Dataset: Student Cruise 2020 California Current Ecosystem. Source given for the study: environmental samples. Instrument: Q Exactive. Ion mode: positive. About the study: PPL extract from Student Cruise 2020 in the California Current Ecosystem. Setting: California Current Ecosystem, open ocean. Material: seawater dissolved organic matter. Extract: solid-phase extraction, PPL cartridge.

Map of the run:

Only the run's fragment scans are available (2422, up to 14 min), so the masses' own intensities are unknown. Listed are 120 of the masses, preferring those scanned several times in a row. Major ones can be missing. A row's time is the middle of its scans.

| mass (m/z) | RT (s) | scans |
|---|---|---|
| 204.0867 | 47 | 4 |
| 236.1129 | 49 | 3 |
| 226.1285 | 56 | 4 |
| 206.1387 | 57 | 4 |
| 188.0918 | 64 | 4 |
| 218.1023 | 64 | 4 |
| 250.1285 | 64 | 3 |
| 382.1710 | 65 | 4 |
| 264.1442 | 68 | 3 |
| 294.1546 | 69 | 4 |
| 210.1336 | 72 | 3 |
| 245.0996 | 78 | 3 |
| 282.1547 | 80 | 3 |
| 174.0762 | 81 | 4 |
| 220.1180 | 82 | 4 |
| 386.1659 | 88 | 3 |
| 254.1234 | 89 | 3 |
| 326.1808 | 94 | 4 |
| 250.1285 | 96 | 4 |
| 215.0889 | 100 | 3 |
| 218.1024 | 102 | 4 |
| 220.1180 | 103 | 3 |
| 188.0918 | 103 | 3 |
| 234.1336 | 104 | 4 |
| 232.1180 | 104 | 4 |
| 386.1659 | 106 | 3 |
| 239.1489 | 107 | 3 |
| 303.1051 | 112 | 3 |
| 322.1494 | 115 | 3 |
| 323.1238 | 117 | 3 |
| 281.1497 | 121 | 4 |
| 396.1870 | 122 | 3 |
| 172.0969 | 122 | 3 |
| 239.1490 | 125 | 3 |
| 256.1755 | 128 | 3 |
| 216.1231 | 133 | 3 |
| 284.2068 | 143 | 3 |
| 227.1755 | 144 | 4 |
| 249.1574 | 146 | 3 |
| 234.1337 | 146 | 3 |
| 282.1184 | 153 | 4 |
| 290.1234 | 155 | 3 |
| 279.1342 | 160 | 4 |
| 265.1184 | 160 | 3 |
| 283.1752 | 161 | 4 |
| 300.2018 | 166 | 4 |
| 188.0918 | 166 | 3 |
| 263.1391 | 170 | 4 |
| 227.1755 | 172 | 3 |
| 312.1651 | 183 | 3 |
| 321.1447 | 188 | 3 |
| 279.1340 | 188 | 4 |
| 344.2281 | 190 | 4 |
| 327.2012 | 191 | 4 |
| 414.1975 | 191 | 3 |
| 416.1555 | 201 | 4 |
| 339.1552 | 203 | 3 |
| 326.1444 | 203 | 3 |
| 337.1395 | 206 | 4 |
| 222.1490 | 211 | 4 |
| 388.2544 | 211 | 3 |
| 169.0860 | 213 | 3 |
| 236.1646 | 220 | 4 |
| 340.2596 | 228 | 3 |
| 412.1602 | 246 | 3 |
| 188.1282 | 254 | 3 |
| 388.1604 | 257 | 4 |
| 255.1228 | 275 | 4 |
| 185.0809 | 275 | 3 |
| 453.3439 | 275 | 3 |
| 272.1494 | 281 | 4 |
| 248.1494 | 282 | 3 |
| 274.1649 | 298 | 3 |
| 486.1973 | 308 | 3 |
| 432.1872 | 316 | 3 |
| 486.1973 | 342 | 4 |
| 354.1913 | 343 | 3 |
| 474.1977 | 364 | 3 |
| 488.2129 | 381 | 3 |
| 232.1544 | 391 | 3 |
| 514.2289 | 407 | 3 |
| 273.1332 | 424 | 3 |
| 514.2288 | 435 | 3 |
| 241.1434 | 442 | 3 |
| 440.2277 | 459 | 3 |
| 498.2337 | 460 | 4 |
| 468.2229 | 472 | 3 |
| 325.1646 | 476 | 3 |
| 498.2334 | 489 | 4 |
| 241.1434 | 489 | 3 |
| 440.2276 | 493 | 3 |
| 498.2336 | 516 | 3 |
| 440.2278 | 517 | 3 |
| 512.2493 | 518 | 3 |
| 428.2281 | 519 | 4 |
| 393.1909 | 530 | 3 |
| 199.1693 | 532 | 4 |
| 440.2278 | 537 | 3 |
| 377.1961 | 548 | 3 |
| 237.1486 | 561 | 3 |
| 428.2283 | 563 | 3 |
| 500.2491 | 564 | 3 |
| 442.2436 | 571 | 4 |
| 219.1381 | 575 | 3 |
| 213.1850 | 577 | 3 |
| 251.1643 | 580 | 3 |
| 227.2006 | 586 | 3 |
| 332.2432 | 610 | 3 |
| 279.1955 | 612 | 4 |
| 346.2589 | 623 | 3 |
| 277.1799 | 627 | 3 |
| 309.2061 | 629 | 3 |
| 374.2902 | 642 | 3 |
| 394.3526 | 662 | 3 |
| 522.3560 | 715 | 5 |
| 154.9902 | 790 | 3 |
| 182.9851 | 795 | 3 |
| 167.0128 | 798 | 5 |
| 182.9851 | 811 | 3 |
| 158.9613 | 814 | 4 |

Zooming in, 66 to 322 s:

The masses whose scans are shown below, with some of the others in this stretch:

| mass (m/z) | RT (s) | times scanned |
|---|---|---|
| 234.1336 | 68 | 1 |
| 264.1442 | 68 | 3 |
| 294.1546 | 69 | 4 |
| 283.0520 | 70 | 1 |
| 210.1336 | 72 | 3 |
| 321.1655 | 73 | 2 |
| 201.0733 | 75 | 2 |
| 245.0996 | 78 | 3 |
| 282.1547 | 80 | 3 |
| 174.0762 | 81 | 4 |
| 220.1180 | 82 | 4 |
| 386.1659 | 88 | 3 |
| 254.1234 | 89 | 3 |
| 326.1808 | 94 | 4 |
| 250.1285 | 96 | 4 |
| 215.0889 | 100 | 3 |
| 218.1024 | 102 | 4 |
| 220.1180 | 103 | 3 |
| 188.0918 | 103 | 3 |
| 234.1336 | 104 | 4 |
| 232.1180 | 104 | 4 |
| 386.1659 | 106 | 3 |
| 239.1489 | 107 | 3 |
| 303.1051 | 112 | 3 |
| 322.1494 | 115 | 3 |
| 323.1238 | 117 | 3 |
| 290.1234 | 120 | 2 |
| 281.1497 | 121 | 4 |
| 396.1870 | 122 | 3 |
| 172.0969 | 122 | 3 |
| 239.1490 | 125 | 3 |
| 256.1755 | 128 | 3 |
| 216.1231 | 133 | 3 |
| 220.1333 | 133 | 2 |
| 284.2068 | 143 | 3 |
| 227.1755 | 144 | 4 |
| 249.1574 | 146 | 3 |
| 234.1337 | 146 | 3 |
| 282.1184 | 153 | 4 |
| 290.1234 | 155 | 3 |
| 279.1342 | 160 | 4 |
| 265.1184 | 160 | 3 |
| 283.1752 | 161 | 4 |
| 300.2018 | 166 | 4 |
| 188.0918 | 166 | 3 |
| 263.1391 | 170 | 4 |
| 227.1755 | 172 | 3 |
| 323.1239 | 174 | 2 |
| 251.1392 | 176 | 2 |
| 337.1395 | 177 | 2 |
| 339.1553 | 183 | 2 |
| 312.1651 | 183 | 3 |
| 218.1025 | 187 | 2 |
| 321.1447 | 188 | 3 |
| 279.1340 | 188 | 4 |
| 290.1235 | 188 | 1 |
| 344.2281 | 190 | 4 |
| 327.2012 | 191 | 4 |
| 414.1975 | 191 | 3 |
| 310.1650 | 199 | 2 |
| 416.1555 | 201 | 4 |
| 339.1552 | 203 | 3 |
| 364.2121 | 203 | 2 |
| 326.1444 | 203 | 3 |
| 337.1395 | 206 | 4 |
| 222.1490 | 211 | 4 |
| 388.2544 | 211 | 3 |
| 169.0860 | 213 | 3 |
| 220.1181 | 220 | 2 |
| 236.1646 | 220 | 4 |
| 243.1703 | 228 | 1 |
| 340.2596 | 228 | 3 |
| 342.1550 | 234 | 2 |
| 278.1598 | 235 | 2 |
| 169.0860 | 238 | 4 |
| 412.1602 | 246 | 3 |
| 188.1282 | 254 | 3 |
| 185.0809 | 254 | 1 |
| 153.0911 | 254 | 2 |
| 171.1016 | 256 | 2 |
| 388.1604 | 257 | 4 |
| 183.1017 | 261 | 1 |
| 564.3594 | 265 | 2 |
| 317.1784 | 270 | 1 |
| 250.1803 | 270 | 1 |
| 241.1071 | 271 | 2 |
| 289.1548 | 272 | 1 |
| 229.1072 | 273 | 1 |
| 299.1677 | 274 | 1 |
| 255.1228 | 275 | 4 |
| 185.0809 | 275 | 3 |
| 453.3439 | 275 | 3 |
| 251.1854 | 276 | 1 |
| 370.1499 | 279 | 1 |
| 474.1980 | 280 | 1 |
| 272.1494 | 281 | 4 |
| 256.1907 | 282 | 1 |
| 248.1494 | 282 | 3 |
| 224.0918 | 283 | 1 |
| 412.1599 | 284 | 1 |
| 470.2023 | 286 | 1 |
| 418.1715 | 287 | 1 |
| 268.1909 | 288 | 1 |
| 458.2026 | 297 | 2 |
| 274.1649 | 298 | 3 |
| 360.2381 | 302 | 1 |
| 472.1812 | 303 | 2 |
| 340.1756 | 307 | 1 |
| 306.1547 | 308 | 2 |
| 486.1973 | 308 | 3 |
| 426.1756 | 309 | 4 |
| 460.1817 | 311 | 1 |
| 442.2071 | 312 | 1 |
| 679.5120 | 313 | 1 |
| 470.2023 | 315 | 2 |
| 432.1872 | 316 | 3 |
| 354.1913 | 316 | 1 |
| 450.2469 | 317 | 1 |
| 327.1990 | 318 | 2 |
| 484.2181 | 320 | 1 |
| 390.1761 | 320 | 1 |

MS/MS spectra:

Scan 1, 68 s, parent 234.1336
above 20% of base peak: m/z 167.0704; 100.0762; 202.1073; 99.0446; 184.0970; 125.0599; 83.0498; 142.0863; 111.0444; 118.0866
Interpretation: [M+H]+ of C10H19NO5; a weak lead is N-(4-hydroxy-2,5-dimethoxy-6-methyloxan-3-yl)acetamide, COC1OC(C)C(OC)C(O)C1NC(C)=O or something close to it. Likely class: Organooxygen compounds.
Fragment ions: 202.1073 C9H16NO4+ | 184.0970 C9H14NO3+ | 167.0704 C9H11O3+ | 142.0863 C7H12NO2+ | 125.0599 C7H9O2+ | 118.0866 C5H12NO2+ | 111.0444 C6H7O2+ | 100.0762 C5H10NO+ | 99.0446 C5H7O2+ | 83.0498 C5H7O+

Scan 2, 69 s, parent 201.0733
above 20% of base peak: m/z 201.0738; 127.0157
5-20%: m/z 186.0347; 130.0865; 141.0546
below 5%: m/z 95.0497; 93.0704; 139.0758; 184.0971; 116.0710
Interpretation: Ion C7H14NaO5+, likely [M+Na]+ of C7H14O5; structure open.

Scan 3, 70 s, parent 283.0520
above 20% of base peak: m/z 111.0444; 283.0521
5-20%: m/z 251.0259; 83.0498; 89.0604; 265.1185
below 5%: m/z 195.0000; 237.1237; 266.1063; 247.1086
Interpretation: Formula candidates: C17H12ClO2+ 0.60; C16H12O3P+ 0.15. Assuming C17H12ClO2+: fragments: 251.0259 C16H8ClO+, 111.0444 C6H7O2+, 83.0498 C5H7O+.

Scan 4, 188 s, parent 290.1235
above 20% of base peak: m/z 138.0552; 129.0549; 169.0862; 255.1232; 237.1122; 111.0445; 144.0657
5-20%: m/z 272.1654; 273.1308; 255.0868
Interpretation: Ion formula probably C12H20NO7+.
Fragment ions: 255.0868 C12H15O6+ | 169.0862 C9H13O3+ | 144.0657 C6H10NO3+ | 138.0552 C7H8NO2+ | 129.0549 C6H9O3+ | 111.0445 C6H7O2+
Chance of each structure: CC(=O)N(C(=O)C1CC1)C1C(O)OC(CO)C(O)C1O as [M+H]+ (in silico): 8% | O=C(O)CCCCC(=O)NC1C(O)OC(CO)C(O)C1O as [M+H-H2O]+ (in silico): 4% | C=C(C)C(=O)OCC1OC(O)C(NC(C)=O)C(O)C1O as [M+H]+: 3% | something else: 85%

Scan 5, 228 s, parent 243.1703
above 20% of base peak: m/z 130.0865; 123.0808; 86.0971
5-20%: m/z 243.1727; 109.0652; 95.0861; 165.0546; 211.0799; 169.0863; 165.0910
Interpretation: By mass alone: 130.0865 C6H12NO2+, 123.0808 C8H11O+, 109.0652 C7H9O+, 95.0861 C7H11+, 86.0971 C5H12N+. Formula candidates: C12H23N2O3+ 0.48.

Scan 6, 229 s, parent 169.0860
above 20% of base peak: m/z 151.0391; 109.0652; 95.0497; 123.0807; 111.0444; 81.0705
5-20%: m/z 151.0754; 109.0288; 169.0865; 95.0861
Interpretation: Ion formula C9H13O3+; adduct and structure open.
Fragment ions: 169.0865 C9H13O3+ (precursor) | 151.0754 C9H11O2+ | 123.0807 C8H11O+ | 111.0444 C6H7O2+ | 109.0652 C7H9O+ | 109.0288 C6H5O2+ | 95.0861 C7H11+ | 95.0497 C6H7O+ | 81.0705 C6H9+

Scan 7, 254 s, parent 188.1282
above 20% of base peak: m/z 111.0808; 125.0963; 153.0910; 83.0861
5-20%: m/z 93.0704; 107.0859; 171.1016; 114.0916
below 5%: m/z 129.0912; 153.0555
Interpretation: Ion formula C9H18NO3+; adduct and structure open.
Fragment ions: 171.1016 C9H15O3+ | 153.0910 C9H13O2+ | 125.0963 C8H13O+ | 111.0808 C7H11O+ | 107.0859 C8H11+ | 93.0704 C7H9+ | 83.0861 C6H11+

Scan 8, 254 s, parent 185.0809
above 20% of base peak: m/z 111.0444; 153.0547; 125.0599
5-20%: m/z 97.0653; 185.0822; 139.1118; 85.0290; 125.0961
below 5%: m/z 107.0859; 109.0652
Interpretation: Ion formula C9H13O4+; adduct and structure open.
Fragment ions: 185.0822 C9H13O4+ (precursor) | 153.0547 C8H9O3+ | 125.0599 C7H9O2+ | 111.0444 C6H7O2+ | 109.0652 C7H9O+ | 107.0859 C8H11+ | 97.0653 C6H9O+ | 85.0290 C4H5O2+

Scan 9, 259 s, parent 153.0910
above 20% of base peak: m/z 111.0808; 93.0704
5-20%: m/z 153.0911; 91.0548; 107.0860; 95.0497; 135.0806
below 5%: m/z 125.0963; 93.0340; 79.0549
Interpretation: Ion formula C9H13O2+; adduct and structure open.
Fragment ions: 153.0911 C9H13O2+ (precursor) | 135.0806 C9H11O+ | 125.0963 C8H13O+ | 111.0808 C7H11O+ | 107.0860 C8H11+ | 95.0497 C6H7O+ | 93.0704 C7H9+ | 93.0340 C6H5O+ | 91.0548 C7H7+

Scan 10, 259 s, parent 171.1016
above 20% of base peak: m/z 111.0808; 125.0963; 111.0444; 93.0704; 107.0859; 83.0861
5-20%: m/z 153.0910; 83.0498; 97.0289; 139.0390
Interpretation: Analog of 3-phenyllactic acid (O=C(O)C(O)Cc1ccccc1); mass difference +4.0313, +H4. That gives C9H14O3 ([M+H]+). Treat the relationship as a lead only.
Fragment ions: 153.0910 C9H13O2+ | 125.0963 C8H13O+ | 111.0808 C7H11O+ | 107.0859 C8H11+ | 93.0704 C7H9+ | 83.0861 C6H11+

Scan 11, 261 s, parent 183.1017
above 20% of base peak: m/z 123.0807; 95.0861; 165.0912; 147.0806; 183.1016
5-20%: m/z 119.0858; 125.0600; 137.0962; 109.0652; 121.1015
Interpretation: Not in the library, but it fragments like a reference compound (COc1ccc(OC)c(CCN)c1) offset by +0.9840 = +O -HN. So [M+H]+ of C10H14O3. The link is tentative.
Fragment ions: 183.1016 C10H15O3+ (precursor) | 165.0912 C10H13O2+ | 147.0806 C10H11O+ | 137.0962 C9H13O+ | 125.0600 C7H9O2+ | 123.0807 C8H11O+ | 121.1015 C9H13+ | 119.0858 C9H11+ | 109.0652 C7H9O+ | 95.0861 C7H11+

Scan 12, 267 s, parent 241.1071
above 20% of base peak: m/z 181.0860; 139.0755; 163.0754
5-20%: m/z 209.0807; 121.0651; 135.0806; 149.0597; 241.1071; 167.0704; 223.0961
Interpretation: Ion formula C12H17O5+; adduct and structure open.
Fragment ions: 241.1071 C12H17O5+ (precursor) | 223.0961 C12H15O4+ | 209.0807 C11H13O4+ | 181.0860 C10H13O3+ | 167.0704 C9H11O3+ | 163.0754 C10H11O2+ | 149.0597 C9H9O2+ | 139.0755 C8H11O2+ | 135.0806 C9H11O+ | 121.0651 C8H9O+

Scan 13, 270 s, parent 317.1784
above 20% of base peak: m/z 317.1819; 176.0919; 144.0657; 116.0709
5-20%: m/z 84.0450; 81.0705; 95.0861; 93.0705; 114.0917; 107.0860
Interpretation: By mass alone: 116.0709 C5H10NO2+, 114.0917 C6H12NO+, 107.0860 C8H11+, 95.0861 C7H11+, 93.0705 C7H9+, 84.0450 C4H6NO+, 81.0705 C6H9+.

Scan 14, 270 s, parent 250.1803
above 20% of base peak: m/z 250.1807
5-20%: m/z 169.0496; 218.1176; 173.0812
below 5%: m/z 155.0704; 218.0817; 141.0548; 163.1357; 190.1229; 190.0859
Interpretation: Ion formula probably C15H24NO2+.

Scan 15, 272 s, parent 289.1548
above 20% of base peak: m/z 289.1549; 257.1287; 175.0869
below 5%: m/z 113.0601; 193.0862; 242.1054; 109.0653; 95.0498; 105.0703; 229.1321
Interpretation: Ion C16H21N2O3+, likely [M+H]+ of C16H20N2O3; structure open.
Fragment ions: 289.1549 C16H21N2O3+ (precursor) | 257.1287 C15H17N2O2+ | 193.0862 C11H13O3+ | 175.0869 C10H11N2O+ | 113.0601 C6H9O2+ | 109.0653 C7H9O+ | 105.0703 C8H9+ | 95.0498 C6H7O+

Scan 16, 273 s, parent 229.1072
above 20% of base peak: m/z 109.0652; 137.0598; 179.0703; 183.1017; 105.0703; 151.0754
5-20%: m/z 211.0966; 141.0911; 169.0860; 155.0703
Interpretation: Ion C11H17O5+, likely [M+H]+ of C11H16O5; structure open.
Fragment ions: 211.0966 C11H15O4+ | 183.1017 C10H15O3+ | 179.0703 C10H11O3+ | 169.0860 C9H13O3+ | 155.0703 C8H11O3+ | 151.0754 C9H11O2+ | 141.0911 C8H13O2+ | 137.0598 C8H9O2+ | 109.0652 C7H9O+ | 105.0703 C8H9+

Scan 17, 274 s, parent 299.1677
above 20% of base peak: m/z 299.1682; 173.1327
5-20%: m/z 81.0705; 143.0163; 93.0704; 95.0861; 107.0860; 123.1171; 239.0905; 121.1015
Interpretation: Ion formula probably C16H27O3S+.
Fragment ions: 299.1682 C16H27O3S+ (precursor) | 173.1327 C13H17+ | 143.0163 C6H7O2S+ | 123.1171 C9H15+ | 121.1015 C9H13+ | 107.0860 C8H11+ | 95.0861 C7H11+ | 93.0704 C7H9+ | 81.0705 C6H9+

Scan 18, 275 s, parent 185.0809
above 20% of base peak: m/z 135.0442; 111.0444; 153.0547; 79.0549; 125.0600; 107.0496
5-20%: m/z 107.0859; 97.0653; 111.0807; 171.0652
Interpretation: Ion formula C9H13O4+; adduct and structure open.
Fragment ions: 171.0652 C8H11O4+ | 153.0547 C8H9O3+ | 135.0442 C8H7O2+ | 125.0600 C7H9O2+ | 111.0807 C7H11O+ | 111.0444 C6H7O2+ | 107.0859 C8H11+ | 107.0496 C7H7O+ | 97.0653 C6H9O+ | 79.0549 C6H7+

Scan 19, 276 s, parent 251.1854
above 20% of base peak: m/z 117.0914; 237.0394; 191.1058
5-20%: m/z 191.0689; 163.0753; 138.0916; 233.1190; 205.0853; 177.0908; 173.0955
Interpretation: Ion formula C12H27O5+; adduct and structure open. This scan alone may not settle the call.

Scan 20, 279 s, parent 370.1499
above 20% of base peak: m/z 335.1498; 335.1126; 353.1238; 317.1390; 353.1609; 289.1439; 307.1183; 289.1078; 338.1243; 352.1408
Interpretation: Ion formula probably C17H24NO8+.
Fragment ions: 353.1238 C17H21O8+ | 352.1408 C17H22NO7+ | 338.1243 C16H20NO7+ | 335.1126 C17H19O7+ | 307.1183 C16H19O6+ | 289.1078 C16H17O5+

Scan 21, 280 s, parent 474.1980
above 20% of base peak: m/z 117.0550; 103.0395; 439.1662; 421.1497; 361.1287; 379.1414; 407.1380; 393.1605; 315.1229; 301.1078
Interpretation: Ion formula probably C21H32NO11+. This scan alone may not settle the call.
Fragment ions: 421.1497 C21H25O9+ | 361.1287 C19H21O7+ | 315.1229 C18H19O5+ | 117.0550 C5H9O3+ | 103.0395 C4H7O3+

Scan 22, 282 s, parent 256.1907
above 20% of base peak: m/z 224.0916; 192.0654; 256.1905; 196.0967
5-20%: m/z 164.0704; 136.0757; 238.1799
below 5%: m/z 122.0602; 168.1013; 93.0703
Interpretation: Ion formula probably C14H26NO3+. This scan alone may not settle the call. Some main peaks are unassigned, so the spectrum may be mixed.

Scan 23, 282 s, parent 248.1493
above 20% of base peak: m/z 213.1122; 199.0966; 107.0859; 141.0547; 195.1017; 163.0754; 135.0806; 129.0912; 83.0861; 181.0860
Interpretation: Ion C11H22NO5+, likely [M+NH4]+ of C11H18O5; structure open.
Fragment ions: 213.1122 C11H17O4+ | 199.0966 C10H15O4+ | 195.1017 C11H15O3+ | 181.0860 C10H13O3+ | 163.0754 C10H11O2+ | 135.0806 C9H11O+ | 129.0912 C7H13O2+ | 107.0859 C8H11+ | 83.0861 C6H11+

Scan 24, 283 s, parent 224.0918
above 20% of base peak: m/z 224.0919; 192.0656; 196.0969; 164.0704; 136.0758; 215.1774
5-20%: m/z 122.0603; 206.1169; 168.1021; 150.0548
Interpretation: Ion formula C11H14NO4+; adduct and structure open.
Fragment ions: 224.0919 C11H14NO4+ (precursor) | 196.0969 C10H14NO3+ | 192.0656 C10H10NO3+ | 168.1021 C9H14NO2+ | 164.0704 C9H10NO2+ | 150.0548 C8H8NO2+ | 136.0758 C8H10NO+ | 122.0603 C7H8NO+

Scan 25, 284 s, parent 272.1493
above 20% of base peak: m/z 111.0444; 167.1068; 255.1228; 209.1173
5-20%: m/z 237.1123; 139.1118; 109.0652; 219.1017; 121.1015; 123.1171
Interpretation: Ion formula C13H22NO5+; adduct and structure open.
Fragment ions: 255.1228 C13H19O5+ | 237.1123 C13H17O4+ | 219.1017 C13H15O3+ | 209.1173 C12H17O3+ | 167.1068 C10H15O2+ | 139.1118 C9H15O+ | 123.1171 C9H15+ | 121.1015 C9H13+ | 111.0444 C6H7O2+ | 109.0652 C7H9O+

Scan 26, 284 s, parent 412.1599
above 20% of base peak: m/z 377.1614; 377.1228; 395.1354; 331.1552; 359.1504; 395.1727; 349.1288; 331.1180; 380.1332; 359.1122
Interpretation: Ion C19H26NO9+, likely [M+NH4]+ of C19H22O9; structure open.
Fragment ions: 395.1354 C19H23O9+ | 349.1288 C18H21O7+ | 331.1180 C18H19O6+

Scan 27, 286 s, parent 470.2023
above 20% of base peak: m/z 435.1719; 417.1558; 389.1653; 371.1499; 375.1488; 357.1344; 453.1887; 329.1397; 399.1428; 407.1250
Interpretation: Ion formula C22H32NO10+; adduct and structure open. This scan alone may not settle the call.

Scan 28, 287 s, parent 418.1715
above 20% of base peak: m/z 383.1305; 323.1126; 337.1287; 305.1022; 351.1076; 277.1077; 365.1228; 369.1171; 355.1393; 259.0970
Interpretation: Ion C18H28NO10+, likely [M+NH4]+ of C18H24O10; structure open.
Fragment ions: 355.1393 C17H23O8+ | 351.1076 C17H19O8+ | 337.1287 C17H21O7+ | 323.1126 C16H19O7+ | 305.1022 C16H17O6+ | 277.1077 C15H17O5+ | 259.0970 C15H15O4+

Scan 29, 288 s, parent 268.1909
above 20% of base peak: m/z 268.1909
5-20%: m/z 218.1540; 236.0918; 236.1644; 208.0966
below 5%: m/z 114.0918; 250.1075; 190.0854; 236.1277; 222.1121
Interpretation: Precursor loses CH4O to 236.1644. By mass alone: 114.0918 C6H12NO+.

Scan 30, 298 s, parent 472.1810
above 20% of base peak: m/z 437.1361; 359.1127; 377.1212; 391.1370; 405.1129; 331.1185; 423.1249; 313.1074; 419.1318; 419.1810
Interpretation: Ion formula C21H30NO11+; adduct and structure open.
Fragment ions: 419.1810 C18H29NO10+• | 359.1127 C19H19O7+ | 331.1185 C18H19O6+ | 313.1074 C18H17O5+

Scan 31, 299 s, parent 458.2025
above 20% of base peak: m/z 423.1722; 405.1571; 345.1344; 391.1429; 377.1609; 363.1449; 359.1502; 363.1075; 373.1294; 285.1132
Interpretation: Ion formula C21H32NO10+; adduct and structure open.

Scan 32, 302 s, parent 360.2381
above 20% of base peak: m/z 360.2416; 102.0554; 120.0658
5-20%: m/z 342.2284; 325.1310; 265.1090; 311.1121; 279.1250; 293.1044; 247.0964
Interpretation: Precursor loses H2O to 342.2284. Formula candidates: C18H34NO6+ 0.89. If right, neutral C18H33NO6, [M+H]+. Assuming C18H34NO6+: assigned product ions: 342.2284 C18H32NO5+, 120.0658 C4H10NO3+, 102.0554 C4H8NO2+.

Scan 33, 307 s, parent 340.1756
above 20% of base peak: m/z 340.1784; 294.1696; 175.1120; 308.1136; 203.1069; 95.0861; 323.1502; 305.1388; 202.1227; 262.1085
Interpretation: Ion formula C17H26NO6+; adduct and structure open.
Fragment ions: 340.1784 C17H26NO6+ (precursor) | 323.1502 C17H23O6+ | 305.1388 C17H21O5+ | 262.1085 C14H16NO4+ | 203.1069 C13H15O2+ | 202.1227 C13H16NO+ | 175.1120 C12H15O+ | 95.0861 C7H11+

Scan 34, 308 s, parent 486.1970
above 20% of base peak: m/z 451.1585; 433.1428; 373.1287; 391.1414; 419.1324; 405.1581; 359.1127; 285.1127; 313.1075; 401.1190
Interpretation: Ion C22H32NO11+, likely [M+NH4]+ of C22H28O11; structure open.

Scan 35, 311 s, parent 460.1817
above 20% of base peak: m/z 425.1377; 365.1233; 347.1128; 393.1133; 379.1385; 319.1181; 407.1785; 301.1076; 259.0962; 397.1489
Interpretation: Ion formula C20H30NO11+; adduct and structure open.
Fragment ions: 407.1785 C17H29NO10+• | 365.1233 C18H21O8+ | 347.1128 C18H19O7+ | 319.1181 C17H19O6+ | 301.1076 C17H17O5+

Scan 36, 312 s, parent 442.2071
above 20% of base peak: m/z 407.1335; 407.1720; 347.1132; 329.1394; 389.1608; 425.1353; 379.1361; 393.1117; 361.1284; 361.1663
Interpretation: Ion C21H32NO9+, likely [M+NH4]+ of C21H28O9; structure open.
Fragment ions: 407.1720 C21H27O8+ | 389.1608 C21H25O7+ | 361.1663 C20H25O6+ | 361.1284 C19H21O7+ | 347.1132 C18H19O7+ | 329.1394 C19H21O5+

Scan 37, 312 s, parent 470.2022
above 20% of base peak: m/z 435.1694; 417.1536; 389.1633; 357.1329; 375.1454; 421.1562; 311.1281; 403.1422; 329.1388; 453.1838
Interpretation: Ion C22H32NO10+, likely [M+NH4]+ of C22H28O10; structure open.

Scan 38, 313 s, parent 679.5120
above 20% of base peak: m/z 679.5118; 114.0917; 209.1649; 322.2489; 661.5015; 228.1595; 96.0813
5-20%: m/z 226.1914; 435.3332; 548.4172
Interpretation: Ion formula probably C36H67N6O6+.
Fragment ions: 679.5118 C36H67N6O6+ (precursor) | 661.5015 C36H65N6O5+ | 548.4172 C30H54N5O4+ | 435.3332 C24H43N4O3+ | 322.2489 C18H32N3O2+ | 228.1595 C12H22NO3+ | 226.1914 C12H24N3O+ | 209.1649 C12H21N2O+ | 114.0917 C6H12NO+ | 96.0813 C6H10N+

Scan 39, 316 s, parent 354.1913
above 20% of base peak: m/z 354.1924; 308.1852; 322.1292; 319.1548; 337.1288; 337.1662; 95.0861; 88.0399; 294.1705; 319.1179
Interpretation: Ion C18H28NO6+, likely [M+H]+ of C18H27NO6; structure open.
Fragment ions: 354.1924 C18H28NO6+ (precursor) | 337.1662 C18H25O6+ | 319.1548 C18H23O5+ | 294.1705 C16H24NO4+ | 95.0861 C7H11+ | 88.0399 C3H6NO2+

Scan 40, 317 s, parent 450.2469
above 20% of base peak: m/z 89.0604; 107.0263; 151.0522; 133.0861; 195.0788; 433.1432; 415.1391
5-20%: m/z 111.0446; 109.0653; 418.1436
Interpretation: By mass alone: 133.0861 C6H13O3+, 111.0446 C6H7O2+, 109.0653 C7H9O+, 89.0604 C4H9O2+.

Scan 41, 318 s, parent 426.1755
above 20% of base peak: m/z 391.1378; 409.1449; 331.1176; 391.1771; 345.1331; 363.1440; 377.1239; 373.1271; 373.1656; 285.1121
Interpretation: Ion formula C20H28NO9+; adduct and structure open.
Fragment ions: 377.1239 C19H21O8+ | 363.1440 C19H23O7+ | 331.1176 C18H19O6+ | 285.1121 C17H17O4+

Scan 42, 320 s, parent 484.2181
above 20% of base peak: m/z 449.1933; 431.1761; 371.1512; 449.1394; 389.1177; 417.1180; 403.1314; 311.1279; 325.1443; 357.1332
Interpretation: Ion formula C23H34NO10+; adduct and structure open.

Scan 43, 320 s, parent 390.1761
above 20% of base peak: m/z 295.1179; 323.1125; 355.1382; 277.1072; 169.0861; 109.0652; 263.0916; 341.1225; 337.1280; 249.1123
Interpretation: Ion formula C17H28NO9+; adduct and structure open.
Fragment ions: 323.1125 C16H19O7+ | 295.1179 C15H19O6+ | 277.1072 C15H17O5+ | 263.0916 C14H15O5+ | 249.1123 C14H17O4+ | 169.0861 C9H13O3+ | 109.0652 C7H9O+

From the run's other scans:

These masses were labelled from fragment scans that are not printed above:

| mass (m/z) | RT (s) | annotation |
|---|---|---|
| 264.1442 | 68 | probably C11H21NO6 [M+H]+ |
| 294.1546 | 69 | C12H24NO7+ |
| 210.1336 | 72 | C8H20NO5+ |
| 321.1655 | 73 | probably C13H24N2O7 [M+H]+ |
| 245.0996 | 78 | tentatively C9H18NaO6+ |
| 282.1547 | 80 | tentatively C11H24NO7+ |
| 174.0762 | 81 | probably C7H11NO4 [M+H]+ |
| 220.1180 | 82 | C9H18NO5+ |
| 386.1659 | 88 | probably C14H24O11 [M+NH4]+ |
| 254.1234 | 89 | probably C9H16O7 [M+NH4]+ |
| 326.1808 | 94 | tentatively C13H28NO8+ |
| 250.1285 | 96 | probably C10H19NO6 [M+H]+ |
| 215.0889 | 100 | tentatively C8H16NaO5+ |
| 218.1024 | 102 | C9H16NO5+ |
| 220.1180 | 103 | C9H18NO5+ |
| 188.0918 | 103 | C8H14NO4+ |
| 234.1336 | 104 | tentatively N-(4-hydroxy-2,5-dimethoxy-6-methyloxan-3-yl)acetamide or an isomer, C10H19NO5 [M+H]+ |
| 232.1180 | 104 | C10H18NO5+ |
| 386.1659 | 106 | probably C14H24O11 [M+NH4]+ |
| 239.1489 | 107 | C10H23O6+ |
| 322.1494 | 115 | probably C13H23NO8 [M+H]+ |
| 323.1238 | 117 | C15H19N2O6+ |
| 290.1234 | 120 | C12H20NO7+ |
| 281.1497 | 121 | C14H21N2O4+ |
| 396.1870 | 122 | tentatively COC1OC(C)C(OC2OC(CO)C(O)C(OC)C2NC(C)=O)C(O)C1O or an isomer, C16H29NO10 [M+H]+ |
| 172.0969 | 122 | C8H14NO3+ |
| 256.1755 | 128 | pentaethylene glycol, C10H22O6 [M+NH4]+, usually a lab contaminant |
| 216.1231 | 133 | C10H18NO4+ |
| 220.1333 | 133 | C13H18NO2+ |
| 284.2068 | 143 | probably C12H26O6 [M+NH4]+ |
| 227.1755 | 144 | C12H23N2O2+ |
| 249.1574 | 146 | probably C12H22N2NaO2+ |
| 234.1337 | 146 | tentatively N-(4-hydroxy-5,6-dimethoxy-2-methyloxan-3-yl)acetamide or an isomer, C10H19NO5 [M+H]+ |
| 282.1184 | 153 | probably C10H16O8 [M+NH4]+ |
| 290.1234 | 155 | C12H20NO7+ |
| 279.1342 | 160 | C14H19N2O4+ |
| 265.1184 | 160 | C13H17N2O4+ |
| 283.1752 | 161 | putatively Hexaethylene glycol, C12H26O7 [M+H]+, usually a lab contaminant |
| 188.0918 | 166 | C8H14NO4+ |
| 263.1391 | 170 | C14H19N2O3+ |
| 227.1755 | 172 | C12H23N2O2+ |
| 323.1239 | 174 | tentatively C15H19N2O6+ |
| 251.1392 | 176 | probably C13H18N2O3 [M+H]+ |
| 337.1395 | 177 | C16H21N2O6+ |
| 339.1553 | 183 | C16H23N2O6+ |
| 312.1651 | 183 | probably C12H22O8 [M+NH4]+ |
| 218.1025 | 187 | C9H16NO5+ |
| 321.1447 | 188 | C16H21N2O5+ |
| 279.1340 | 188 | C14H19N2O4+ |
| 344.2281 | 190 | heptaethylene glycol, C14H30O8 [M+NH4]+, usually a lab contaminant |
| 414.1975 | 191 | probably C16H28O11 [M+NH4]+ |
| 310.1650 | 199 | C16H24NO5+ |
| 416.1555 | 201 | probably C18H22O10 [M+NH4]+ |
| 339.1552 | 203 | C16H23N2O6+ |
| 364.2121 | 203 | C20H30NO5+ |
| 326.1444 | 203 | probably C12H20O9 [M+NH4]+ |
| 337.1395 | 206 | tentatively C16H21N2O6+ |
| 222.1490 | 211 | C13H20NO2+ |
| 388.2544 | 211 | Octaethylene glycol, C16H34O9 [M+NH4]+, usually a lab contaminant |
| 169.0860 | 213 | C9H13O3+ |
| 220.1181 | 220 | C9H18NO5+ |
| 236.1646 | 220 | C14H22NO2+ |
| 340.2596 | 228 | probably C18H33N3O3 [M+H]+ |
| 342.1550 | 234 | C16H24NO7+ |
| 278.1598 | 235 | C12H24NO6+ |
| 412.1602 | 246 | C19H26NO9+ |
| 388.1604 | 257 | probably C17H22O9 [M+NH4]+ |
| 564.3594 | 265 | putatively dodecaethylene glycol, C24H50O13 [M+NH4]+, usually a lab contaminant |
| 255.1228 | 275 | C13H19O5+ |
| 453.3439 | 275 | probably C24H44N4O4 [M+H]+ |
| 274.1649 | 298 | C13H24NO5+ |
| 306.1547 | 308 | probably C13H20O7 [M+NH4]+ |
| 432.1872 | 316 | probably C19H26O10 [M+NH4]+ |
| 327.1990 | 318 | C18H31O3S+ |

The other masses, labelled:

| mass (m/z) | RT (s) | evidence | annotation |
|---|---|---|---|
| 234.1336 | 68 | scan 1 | tentatively N-(4-hydroxy-2,5-dimethoxy-6-methyloxan-3-yl)acetamide or an isomer, C10H19NO5 [M+H]+ |
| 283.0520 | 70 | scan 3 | no label |
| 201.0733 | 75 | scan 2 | probably C7H14O5 [M+Na]+ |
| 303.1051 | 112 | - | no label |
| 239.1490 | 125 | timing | probably [M+H]+ of the molecule that gives 256.1755 (pentaethylene glycol), usually a lab contaminant |
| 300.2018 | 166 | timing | probably [M+NH4]+ of the molecule that gives 283.1752 (putatively Hexaethylene glycol), usually a lab contaminant |
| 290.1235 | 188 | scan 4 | tentatively C12H20NO7+ |
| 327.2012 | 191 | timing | probably [M+H]+ of the molecule that gives 344.2281 (heptaethylene glycol), usually a lab contaminant |
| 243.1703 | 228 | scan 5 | no label |
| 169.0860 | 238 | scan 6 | C9H13O3+ |
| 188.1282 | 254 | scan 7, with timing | probably [M+NH4]+ of the molecule that gives 171.1016 (C9H14O3) |
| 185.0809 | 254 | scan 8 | C9H13O4+ |
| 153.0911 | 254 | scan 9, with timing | probably [M+H-H2O]+ of the molecule that gives 171.1016 (C9H14O3) |
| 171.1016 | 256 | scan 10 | probably C9H14O3 [M+H]+ |
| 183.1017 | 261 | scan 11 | probably C10H14O3 [M+H]+ |
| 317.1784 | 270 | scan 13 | no label |
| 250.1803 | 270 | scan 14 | tentatively C15H24NO2+ |
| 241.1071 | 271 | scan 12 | C12H17O5+ |
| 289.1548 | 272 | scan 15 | probably C16H20N2O3 [M+H]+ |
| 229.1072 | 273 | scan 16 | probably C11H16O5 [M+H]+ |
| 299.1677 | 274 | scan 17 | tentatively C16H27O3S+ |
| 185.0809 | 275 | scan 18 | C9H13O4+ |
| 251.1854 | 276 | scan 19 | probably C12H27O5+ |
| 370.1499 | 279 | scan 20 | tentatively C17H24NO8+ |
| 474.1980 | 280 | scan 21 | tentatively C21H32NO11+ |
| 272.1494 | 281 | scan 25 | C13H22NO5+ |
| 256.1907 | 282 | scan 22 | tentatively C14H26NO3+ (the spectrum may be mixed) |
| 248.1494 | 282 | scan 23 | probably C11H18O5 [M+NH4]+ |
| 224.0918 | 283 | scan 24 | C11H14NO4+ |
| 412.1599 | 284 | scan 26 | probably C19H22O9 [M+NH4]+ |
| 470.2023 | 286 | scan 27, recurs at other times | probably C22H32NO10+ (perhaps background, or a peak's tail) |
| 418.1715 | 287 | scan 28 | probably C18H24O10 [M+NH4]+ |
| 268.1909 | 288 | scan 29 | no label |
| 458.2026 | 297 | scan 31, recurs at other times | probably C21H32NO10+ (perhaps background, or a peak's tail) |
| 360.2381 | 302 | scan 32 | no label |
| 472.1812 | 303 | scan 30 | C21H30NO11+ |
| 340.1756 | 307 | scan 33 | C17H26NO6+ |
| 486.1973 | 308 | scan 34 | probably C22H28O11 [M+NH4]+ |
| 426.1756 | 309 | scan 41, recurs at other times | C20H28NO9+ (perhaps background, or a peak's tail) |
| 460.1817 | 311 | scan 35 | C20H30NO11+ |
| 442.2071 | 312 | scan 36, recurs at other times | probably C21H28O9 [M+NH4]+ (perhaps background, or a peak's tail) |
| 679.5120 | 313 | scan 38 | tentatively C36H67N6O6+ |
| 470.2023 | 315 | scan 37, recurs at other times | probably C22H28O10 [M+NH4]+ (perhaps background, or a peak's tail) |
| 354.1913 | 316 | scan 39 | probably C18H27NO6 [M+H]+ |
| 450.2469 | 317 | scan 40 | no label |
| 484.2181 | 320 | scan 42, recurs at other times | probably C23H34NO10+ (perhaps background, or a peak's tail) |
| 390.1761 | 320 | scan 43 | C17H28NO9+ |

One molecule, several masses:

- At 128 s, 2 masses probably come from one molecule, pentaethylene glycol (C10H22O6), usually a lab contaminant: 256.1755 [M+NH4]+ and 239.1490 [M+H]+.
- At 161 s, 2 masses probably come from one molecule, putatively Hexaethylene glycol (C12H26O7), usually a lab contaminant: 283.1752 [M+H]+ and 300.2018 [M+NH4]+.
- At 190 s, 2 masses probably come from one molecule, heptaethylene glycol (C14H30O8), usually a lab contaminant: 344.2281 [M+NH4]+ and 327.2012 [M+H]+.
- At 256 s, 3 masses probably come from one molecule, C9H14O3: 171.1016 [M+H]+, 188.1282 [M+NH4]+ and 153.0911 [M+H-H2O]+.